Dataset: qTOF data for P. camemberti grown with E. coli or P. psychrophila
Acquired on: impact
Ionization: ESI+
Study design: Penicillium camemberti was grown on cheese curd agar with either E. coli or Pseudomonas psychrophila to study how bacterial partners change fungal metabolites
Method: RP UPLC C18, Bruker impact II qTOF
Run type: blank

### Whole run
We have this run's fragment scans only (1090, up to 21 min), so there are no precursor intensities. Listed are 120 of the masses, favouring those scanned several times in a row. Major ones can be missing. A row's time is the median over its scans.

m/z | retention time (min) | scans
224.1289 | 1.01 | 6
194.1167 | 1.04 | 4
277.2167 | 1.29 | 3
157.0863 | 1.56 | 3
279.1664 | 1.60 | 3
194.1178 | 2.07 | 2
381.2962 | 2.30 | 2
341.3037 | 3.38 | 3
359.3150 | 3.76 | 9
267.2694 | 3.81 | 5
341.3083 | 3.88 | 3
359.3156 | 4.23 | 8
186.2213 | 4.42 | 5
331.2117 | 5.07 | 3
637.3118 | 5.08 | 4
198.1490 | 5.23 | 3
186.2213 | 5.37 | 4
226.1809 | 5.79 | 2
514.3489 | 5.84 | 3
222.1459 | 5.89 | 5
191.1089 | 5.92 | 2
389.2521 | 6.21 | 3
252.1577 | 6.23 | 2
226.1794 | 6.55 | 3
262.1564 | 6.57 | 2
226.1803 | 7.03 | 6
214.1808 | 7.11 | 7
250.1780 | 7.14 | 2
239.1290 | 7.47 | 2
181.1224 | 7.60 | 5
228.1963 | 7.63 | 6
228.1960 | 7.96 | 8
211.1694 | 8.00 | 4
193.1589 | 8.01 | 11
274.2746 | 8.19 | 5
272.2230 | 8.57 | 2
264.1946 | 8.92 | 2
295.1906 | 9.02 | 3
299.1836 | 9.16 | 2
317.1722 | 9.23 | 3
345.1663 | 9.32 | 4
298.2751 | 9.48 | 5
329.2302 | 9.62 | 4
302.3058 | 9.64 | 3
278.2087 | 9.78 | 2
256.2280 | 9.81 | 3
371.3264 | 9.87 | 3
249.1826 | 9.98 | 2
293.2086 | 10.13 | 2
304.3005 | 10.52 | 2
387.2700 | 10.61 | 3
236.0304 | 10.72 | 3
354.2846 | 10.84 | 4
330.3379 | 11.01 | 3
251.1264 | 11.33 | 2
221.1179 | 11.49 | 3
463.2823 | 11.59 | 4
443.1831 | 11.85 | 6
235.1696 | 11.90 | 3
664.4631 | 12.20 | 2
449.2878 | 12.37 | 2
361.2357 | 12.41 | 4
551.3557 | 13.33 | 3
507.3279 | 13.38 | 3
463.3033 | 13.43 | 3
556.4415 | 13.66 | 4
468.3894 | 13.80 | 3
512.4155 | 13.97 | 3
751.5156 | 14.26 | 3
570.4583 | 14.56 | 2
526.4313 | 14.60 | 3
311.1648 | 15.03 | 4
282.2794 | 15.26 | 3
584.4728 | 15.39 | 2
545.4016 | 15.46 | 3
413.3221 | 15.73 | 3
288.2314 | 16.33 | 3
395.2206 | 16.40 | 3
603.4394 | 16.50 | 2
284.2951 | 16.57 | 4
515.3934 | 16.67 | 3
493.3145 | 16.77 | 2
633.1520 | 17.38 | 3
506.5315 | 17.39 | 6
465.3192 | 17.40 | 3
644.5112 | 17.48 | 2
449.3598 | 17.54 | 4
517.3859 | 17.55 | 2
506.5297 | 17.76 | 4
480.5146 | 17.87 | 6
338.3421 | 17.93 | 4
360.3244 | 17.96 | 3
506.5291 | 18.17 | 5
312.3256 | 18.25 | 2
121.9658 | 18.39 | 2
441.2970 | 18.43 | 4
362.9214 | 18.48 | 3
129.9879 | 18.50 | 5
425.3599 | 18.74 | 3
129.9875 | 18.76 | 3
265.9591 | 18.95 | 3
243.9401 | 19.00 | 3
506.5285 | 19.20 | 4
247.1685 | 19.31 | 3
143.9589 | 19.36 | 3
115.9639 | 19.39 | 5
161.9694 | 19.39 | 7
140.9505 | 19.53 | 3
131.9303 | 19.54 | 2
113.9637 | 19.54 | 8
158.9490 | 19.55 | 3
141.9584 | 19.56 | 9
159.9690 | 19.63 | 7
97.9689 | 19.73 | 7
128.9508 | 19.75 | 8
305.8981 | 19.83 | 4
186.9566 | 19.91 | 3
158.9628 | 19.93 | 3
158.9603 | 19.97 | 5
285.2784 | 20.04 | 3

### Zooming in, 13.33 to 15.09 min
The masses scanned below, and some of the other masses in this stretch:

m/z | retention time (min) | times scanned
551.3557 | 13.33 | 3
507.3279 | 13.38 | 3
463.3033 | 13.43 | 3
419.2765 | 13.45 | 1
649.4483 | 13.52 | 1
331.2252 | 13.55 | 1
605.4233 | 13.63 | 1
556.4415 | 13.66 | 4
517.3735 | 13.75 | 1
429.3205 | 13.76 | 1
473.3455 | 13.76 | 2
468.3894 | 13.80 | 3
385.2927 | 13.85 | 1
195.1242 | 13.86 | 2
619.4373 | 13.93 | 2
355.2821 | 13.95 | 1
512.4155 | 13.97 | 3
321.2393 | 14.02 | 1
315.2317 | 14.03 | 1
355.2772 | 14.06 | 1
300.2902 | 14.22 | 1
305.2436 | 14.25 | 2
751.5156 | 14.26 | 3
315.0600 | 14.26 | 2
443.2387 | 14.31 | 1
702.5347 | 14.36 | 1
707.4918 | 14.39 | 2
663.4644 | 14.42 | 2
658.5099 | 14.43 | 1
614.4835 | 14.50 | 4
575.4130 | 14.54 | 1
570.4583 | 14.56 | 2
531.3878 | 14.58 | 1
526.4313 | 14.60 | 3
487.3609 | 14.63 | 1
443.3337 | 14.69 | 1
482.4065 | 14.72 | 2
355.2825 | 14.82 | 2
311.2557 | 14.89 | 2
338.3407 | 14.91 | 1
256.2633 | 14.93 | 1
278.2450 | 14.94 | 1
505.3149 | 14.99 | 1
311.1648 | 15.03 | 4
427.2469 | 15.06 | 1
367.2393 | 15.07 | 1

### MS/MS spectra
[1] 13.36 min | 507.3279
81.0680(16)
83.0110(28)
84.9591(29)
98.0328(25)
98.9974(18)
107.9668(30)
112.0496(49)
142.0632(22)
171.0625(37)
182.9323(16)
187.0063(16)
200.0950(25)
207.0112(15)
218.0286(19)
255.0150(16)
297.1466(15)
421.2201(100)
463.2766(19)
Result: Best ion formula, uncertain: C29H47O7+. This scan alone may not settle the call. Much of the strong signal is not assigned to this ion.

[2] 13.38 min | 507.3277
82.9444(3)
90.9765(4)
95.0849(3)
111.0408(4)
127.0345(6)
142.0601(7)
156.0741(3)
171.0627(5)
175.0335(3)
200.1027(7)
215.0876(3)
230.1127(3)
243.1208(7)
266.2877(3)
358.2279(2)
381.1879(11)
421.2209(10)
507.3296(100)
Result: Best ion formula, uncertain: C29H47O7+.

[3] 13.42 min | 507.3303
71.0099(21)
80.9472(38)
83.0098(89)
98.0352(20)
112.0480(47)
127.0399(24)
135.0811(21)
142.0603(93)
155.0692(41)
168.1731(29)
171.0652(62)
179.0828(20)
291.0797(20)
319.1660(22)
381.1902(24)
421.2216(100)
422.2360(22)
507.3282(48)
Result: Best ion formula, uncertain: C29H47O7+. This scan alone may not settle the call. Much of the strong signal is not assigned to this ion.

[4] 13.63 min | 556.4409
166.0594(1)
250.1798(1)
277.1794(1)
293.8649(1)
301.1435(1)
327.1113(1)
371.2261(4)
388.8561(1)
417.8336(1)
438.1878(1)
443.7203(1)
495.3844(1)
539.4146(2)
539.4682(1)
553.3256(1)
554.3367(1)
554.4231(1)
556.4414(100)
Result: Best ion formula, uncertain: C28H62NO9+. This scan alone may not settle the call.

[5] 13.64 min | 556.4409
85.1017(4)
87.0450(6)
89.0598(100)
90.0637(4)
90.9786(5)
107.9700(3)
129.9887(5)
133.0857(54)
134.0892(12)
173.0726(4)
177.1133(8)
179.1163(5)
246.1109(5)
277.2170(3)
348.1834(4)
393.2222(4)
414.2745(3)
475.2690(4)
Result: Ion C28H62NO9+, likely [M+NH4]+ of C28H58O9; structure open.
Annotated peaks:
- 133.0857 C6H13O3+
- 89.0598 C4H9O2+
- 87.0450 C4H7O2+
- 85.1017 C6H13+
Structure candidates for C28H58O9 [M+NH4]+, most likely first:
- 50% Octaethylene glycol monododecyl ether, CCCCCCCCCCCCOCCOCCOCCOCCOCCOCCOCCOCCO
- 50% none of these

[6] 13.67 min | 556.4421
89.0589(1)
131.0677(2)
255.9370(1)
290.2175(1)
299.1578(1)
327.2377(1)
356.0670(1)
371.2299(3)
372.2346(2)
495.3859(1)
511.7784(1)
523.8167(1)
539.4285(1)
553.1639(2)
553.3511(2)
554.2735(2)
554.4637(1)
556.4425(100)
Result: Best ion formula, uncertain: C28H62NO9+.

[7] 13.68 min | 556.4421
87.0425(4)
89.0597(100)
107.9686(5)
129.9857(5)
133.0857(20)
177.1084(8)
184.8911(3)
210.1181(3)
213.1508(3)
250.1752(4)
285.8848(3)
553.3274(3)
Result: Ion C28H62NO9+, likely [M+NH4]+ of C28H58O9; structure open.
Annotated peaks:
- 133.0857 C6H13O3+
- 89.0597 C4H9O2+
Structure candidates for C28H58O9 [M+NH4]+, most likely first:
- 50% Octaethylene glycol monododecyl ether, CCCCCCCCCCCCOCCOCCOCCOCCOCCOCCOCCOCCO
- 50% none of these

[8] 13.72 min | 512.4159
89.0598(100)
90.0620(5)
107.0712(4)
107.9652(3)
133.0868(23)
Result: Tentatively Dodecylheptaglycol, CCCCCCCCCCCCOCCOCCOCCOCCOCCOCCOCCO or a related isomer (C26H54O8, [M+NH4]+).
Annotated peaks:
- 133.0868 C6H13O3+
- 89.0598 C4H9O2+

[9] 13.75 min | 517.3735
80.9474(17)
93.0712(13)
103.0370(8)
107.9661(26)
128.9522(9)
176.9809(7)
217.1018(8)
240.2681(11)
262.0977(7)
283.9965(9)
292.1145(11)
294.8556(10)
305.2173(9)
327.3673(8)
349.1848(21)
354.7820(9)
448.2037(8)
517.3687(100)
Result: Composition C26H54NaO8+; not identified further. Another ion of the same compound would help confirm this.

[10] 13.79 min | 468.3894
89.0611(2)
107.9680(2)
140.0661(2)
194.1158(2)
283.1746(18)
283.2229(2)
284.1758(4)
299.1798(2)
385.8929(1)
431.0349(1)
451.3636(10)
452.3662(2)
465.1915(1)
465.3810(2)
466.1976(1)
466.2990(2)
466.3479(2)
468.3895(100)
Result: Tentatively Hexaethylene glycol monododecyl ether, CCCCCCCCCCCCOCCOCCOCCOCCOCCOCCO or a related isomer (C24H50O7, [M+NH4]+).
Annotated peaks:
- 468.3895 precursor
- 451.3636 C24H51O7+
- 283.1746 C12H27O7+

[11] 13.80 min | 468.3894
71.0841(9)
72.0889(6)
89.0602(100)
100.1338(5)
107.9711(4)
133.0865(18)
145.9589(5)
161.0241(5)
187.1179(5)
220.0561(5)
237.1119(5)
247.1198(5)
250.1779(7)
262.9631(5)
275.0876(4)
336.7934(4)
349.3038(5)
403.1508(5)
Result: Best ion formula, uncertain: C28H51N3NaO+. Much of the strong signal is not assigned to this ion.

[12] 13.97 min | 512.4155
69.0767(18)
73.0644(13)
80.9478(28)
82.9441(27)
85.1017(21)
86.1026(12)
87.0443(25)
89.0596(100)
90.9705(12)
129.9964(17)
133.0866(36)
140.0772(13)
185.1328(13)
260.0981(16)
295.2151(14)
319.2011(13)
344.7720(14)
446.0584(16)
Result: Best ion formula, uncertain: C26H58NO8+. Much of the strong signal is not assigned to this ion.

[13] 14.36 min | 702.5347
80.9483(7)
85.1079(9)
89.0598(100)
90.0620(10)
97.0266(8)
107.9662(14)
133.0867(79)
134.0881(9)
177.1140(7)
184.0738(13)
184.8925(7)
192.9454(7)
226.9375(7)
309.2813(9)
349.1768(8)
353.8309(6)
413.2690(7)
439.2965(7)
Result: Best ion formula, uncertain: C35H76NO12+.
Annotated peaks:
- 133.0867 C6H13O3+
- 89.0598 C4H9O2+
Structure candidates for C35H72O12 [M+NH4]+, most likely first:
- 19% CCCCCCCCCCCCCOCCOCCOCCOCCOCCOCCOCCOCCOCCOCCOCCO
- 81% none of these

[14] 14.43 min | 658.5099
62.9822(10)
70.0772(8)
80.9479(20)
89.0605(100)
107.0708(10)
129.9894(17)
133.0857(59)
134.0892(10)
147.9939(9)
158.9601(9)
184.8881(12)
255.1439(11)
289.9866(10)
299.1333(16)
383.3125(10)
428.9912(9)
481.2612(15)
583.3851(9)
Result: Best ion formula, uncertain: C33H72NO11+.
Annotated peaks:
- 299.1333 C11H23O9+
- 255.1439 C10H23O7+
- 133.0857 C6H13O3+
- 129.9894 C4H2O5+•
- 107.0708 C4H11O3+
- 89.0605 C4H9O2+
Structure candidates for C33H68O11 [M+NH4]+, most likely first:
- 29% C13-Alcohol-10-ethoxylate, CCCCCCCCCCCCCOCCOCCOCCOCCOCCOCCOCCOCCOCCOCCO
- 4% CCCCCCCOCCOCCOCCOCCOCCOCCOCCOCCOCCOCCOCCCCCC
- 3% CCCCCCCCOCCOCCOCCOCCOCCOCCOCCOCCOCCOCCOCCCCC
- 64% none of these

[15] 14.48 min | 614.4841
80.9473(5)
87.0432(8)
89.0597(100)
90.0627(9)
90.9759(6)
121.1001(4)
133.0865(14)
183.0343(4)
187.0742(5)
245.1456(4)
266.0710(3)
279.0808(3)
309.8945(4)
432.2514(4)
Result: Best ion formula, uncertain: C31H68NO10+.
Annotated peaks:
- 133.0865 C6H13O3+
- 89.0597 C4H9O2+
- 87.0432 C4H7O2+
Structure candidates for C31H64O10 [M+NH4]+, most likely first:
- 20% CCCCCCCCCCCCCOCCOCCOCCOCCOCCOCCOCCOCCOCCO
- 80% none of these

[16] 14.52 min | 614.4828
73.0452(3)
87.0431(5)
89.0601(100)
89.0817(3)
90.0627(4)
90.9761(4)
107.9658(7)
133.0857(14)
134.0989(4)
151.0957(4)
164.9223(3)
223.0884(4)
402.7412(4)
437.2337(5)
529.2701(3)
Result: Best ion formula, uncertain: C31H68NO10+.
Annotated peaks:
- 133.0857 C6H13O3+
- 89.0601 C4H9O2+
Structure candidates for C31H64O10 [M+NH4]+, most likely first:
- 19% CCCCCCCCCCCCCOCCOCCOCCOCCOCCOCCOCCOCCOCCO
- 81% none of these

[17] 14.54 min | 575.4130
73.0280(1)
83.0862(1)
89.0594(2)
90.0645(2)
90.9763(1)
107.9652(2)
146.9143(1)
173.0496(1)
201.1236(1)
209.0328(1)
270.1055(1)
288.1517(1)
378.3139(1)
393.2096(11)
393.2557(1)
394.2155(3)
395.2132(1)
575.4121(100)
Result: Ion C29H60NaO9+, likely [M+Na]+ of C29H60O9; structure open. Likely class: Organooxygen compounds. Another ion of the same compound would help confirm this.
Annotated peaks:
- 575.4121 precursor
- 393.2096 C16H34NaO9+
- 89.0594 C4H9O2+
- 83.0862 C6H11+
- 73.0280 C3H5O2+

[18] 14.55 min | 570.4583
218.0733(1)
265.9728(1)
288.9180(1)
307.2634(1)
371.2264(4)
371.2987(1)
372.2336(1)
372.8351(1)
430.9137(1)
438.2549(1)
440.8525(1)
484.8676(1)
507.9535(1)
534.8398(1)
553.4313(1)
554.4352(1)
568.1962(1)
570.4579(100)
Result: Comes out with scan 17, and the two masses fit one molecule, C29H60O9, as [M+Na]+ there and [M+NH4]+ here. The ion is then C29H64NO9+.

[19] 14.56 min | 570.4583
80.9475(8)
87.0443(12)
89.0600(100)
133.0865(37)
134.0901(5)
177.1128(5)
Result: Comes out with scan 17, and the two masses fit one molecule, C29H60O9, as [M+Na]+ there and [M+NH4]+ here. That would make the ion C29H64NO9+.
Annotated peaks:
- 177.1128 C8H17O4+
- 133.0865 C6H13O3+
- 89.0600 C4H9O2+
- 87.0443 C4H7O2+
Structure candidates for C29H60O9 [M+NH4]+, most likely first:
- 26% CCCCCCCCCCCC(C)OCCOCCOCCOCCOCCOCCOCCOCCO
- 14% CCCCCCCCCCCCCOCCOCCOCCOCCOCCOCCOCCOCCO
- 4% CCCCCCCCCCC(CC)OCCOCCOCCOCCOCCOCCOCCOCCO (in silico)
- 3% CCCCCCC(CCCCCC)OCCOCCOCCOCCOCCOCCOCCOCCO (in silico)
- 53% none of these

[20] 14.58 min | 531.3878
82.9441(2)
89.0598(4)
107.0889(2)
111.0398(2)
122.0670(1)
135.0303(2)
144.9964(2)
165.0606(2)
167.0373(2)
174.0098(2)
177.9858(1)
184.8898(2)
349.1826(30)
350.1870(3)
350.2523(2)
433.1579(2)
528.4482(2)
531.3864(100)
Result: Ion C27H56NaO8+, likely [M+Na]+ of C27H56O8; structure open. Another ion of the same compound would help confirm this.
Annotated peaks:
- 531.3864 precursor
- 349.1826 C14H30NaO8+

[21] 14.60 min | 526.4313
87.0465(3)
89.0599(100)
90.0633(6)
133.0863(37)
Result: Appears at about the same time as scan 20, and together they fit one molecule, C27H56O8, as [M+Na]+ there and [M+NH4]+ here. So this ion is probably C27H60NO8+.

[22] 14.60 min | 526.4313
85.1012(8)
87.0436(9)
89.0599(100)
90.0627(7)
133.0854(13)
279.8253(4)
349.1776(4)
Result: Appears at about the same time as scan 20, and the two masses fit one molecule, C27H56O8, as [M+Na]+ there and [M+NH4]+ here. The ion is then C27H60NO8+.
Annotated peaks:
- 87.0436 C4H7O2+
- 85.1012 C6H13+
Structure candidates for C27H56O8 [M+NH4]+, most likely first:
- 17% CCCCCCCCCCCCCOCCOCCOCCOCCOCCOCCOCCO
- 9% CCCCCCCCCCCC(C)OCCOCCOCCOCCOCCOCCOCCO (in silico)
- 74% none of these

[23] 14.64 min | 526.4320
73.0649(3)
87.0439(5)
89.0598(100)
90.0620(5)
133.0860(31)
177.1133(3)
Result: Elutes with scan 20, and together they fit one molecule, C27H56O8, as [M+Na]+ there and [M+NH4]+ here. The ion is then C27H60NO8+.
Annotated peaks:
- 87.0439 C4H7O2+
Structure candidates for C27H56O8 [M+NH4]+, most likely first:
- 19% CCCCCCCCCCCCCOCCOCCOCCOCCOCCOCCOCCO
- 10% CCCCCCCCCCCC(C)OCCOCCOCCOCCOCCOCCOCCO (in silico)
- 71% none of these

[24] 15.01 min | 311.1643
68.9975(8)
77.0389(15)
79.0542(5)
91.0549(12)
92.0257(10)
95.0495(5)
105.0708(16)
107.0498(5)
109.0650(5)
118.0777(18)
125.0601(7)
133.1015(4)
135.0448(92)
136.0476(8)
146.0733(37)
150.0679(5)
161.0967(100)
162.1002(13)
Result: [M+H]+ of C20H22O3; probably Avobenzone, COc1ccc(C(=O)CC(=O)c2ccc(C(C)(C)C)cc2)cc1 or a near isomer. This scan alone may not settle the call.
Annotated peaks:
- 161.0967 C11H13O+
- 146.0733 C10H10O+•
- 135.0448 C8H7O2+
- 125.0601 C7H9O2+
- 118.0777 C9H10+•
- 109.0650 C7H9O+
- 107.0498 C7H7O+
- 105.0708 C8H9+
- 95.0495 C6H7O+
- 91.0549 C7H7+
- 79.0542 C6H7+
- 77.0389 C6H5+
- 68.9975 C3HO2+
Structure candidates for C20H22O3 [M+H]+, most likely first:
- 17% Avobenzone, COc1ccc(C(=O)CC(=O)c2ccc(C(C)(C)C)cc2)cc1
- 83% none of these

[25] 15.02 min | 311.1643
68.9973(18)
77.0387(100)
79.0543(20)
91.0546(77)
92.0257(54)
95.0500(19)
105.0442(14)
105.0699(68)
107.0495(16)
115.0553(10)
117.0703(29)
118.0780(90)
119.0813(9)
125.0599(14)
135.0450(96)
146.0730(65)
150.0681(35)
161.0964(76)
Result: [M+H]+ of C20H22O3; probably Avobenzone, COc1ccc(C(=O)CC(=O)c2ccc(C(C)(C)C)cc2)cc1 or a near isomer.
Annotated peaks:
- 161.0964 C11H13O+
- 150.0681 C9H10O2+•
- 146.0730 C10H10O+•
- 135.0450 C8H7O2+
- 125.0599 C7H9O2+
- 118.0780 C9H10+•
- 117.0703 C9H9+
- 107.0495 C7H7O+
- 105.0699 C8H9+
- 95.0500 C6H7O+
- 92.0257 C6H4O+•
- 91.0546 C7H7+
- 79.0543 C6H7+
- 77.0387 C6H5+
- 68.9973 C3HO2+
Structure candidates for C20H22O3 [M+H]+, most likely first:
- 18% Avobenzone, COc1ccc(C(=O)CC(=O)c2ccc(C(C)(C)C)cc2)cc1
- 82% none of these

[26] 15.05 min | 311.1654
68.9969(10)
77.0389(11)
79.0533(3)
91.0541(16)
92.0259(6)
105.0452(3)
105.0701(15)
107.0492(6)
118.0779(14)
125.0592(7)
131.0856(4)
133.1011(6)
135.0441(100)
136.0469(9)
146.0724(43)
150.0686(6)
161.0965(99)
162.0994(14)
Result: [M+H]+ of C20H22O3; probably Avobenzone, COc1ccc(C(=O)CC(=O)c2ccc(C(C)(C)C)cc2)cc1 or a near isomer. This scan alone may not settle the call.
Annotated peaks:
- 161.0965 C11H13O+
- 146.0724 C10H10O+•
- 135.0441 C8H7O2+
- 133.1011 C10H13+
- 131.0856 C10H11+
- 125.0592 C7H9O2+
- 118.0779 C9H10+•
- 107.0492 C7H7O+
- 105.0701 C8H9+
- 91.0541 C7H7+
- 77.0389 C6H5+
- 68.9969 C3HO2+
Structure candidates for C20H22O3 [M+H]+, most likely first:
- 15% Avobenzone, COc1ccc(C(=O)CC(=O)c2ccc(C(C)(C)C)cc2)cc1
- 85% none of these

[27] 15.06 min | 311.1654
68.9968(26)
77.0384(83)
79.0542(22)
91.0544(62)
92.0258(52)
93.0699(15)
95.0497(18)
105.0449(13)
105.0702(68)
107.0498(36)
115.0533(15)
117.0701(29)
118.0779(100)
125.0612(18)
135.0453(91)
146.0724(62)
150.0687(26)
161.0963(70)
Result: Tentatively Avobenzone, COc1ccc(C(=O)CC(=O)c2ccc(C(C)(C)C)cc2)cc1 or a related isomer (C20H22O3, [M+H]+). This scan alone may not settle the call.
Annotated peaks:
- 161.0963 C11H13O+
- 146.0724 C10H10O+•
- 118.0779 C9H10+•
- 117.0701 C9H9+
- 115.0533 C9H7+
- 107.0498 C7H7O+
- 105.0702 C8H9+
- 95.0497 C6H7O+
- 93.0699 C7H9+
- 92.0258 C6H4O+•
- 91.0544 C7H7+
- 79.0542 C6H7+
- 77.0384 C6H5+
- 68.9968 C3HO2+
Structure candidates for C20H22O3 [M+H]+, most likely first:
- 38% Avobenzone, COc1ccc(C(=O)CC(=O)c2ccc(C(C)(C)C)cc2)cc1
- 62% none of these

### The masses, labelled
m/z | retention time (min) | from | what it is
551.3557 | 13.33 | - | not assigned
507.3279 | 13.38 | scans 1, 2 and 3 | tentatively C29H47O7+ (the spectrum may be mixed)
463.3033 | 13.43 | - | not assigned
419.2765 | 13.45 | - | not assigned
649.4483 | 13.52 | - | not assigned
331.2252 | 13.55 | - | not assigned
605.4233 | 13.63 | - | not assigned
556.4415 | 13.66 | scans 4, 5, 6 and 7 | probably C28H58O9 [M+NH4]+
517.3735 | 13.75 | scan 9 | probably C26H54NaO8+
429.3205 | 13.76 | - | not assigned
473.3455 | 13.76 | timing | probably [M+Na]+ of the molecule that gives 468.3894 (tentatively Hexaethylene glycol monododecyl ether or an isomer), usually a lab contaminant
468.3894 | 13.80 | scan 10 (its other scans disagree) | tentatively Hexaethylene glycol monododecyl ether or an isomer, C24H50O7 [M+NH4]+, usually a lab contaminant
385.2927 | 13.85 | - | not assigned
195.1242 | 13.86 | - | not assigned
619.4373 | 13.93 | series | probably an ethoxylated polymer, one of a series with steps of C2H4O
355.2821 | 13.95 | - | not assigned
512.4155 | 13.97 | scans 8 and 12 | tentatively Dodecylheptaglycol or an isomer, C26H54O8 [M+NH4]+, usually a lab contaminant
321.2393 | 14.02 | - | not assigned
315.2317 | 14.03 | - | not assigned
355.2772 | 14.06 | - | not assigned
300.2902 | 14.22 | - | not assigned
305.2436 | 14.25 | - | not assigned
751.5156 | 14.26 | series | probably an ethoxylated polymer, one of a series with steps of C2H4O
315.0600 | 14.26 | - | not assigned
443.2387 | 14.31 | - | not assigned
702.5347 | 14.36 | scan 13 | tentatively C35H76NO12+
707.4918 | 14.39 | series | probably an ethoxylated polymer, one of a series with steps of C2H4O
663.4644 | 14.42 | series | probably an ethoxylated polymer, one of a series with steps of C2H4O
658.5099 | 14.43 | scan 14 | tentatively C33H72NO11+
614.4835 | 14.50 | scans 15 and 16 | tentatively C31H68NO10+
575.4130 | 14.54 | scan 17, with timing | probably [M+Na]+ of the molecule that gives 570.4583 (C29H60O9)
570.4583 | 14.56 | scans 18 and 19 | probably C29H60O9 [M+NH4]+
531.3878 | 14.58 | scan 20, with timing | probably [M+Na]+ of the molecule that gives 526.4313 (C27H56O8)
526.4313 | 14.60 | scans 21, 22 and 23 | probably C27H56O8 [M+NH4]+
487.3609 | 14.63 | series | probably an ethoxylated polymer, one of a series with steps of C2H4O
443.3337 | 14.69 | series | probably an ethoxylated polymer, one of a series with steps of C2H4O
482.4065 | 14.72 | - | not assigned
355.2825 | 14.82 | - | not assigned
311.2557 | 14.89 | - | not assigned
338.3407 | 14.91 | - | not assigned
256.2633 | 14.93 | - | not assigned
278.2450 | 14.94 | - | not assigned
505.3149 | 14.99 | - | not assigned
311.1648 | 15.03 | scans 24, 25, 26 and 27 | likely Avobenzone or an isomer, C20H22O3 [M+H]+
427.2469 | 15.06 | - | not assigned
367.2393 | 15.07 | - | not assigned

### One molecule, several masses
- At 13.80 min, 2 masses probably come from one molecule, tentatively Hexaethylene glycol monododecyl ether or an isomer (C24H50O7), usually a lab contaminant: 468.3894 [M+NH4]+ and 473.3455 [M+Na]+.
- At 14.56 min, 2 masses probably come from one molecule, C29H60O9: 570.4583 [M+NH4]+ and 575.4130 [M+Na]+.
- At 14.60 min, 2 masses probably come from one molecule, C27H56O8: 526.4313 [M+NH4]+ and 531.3878 [M+Na]+.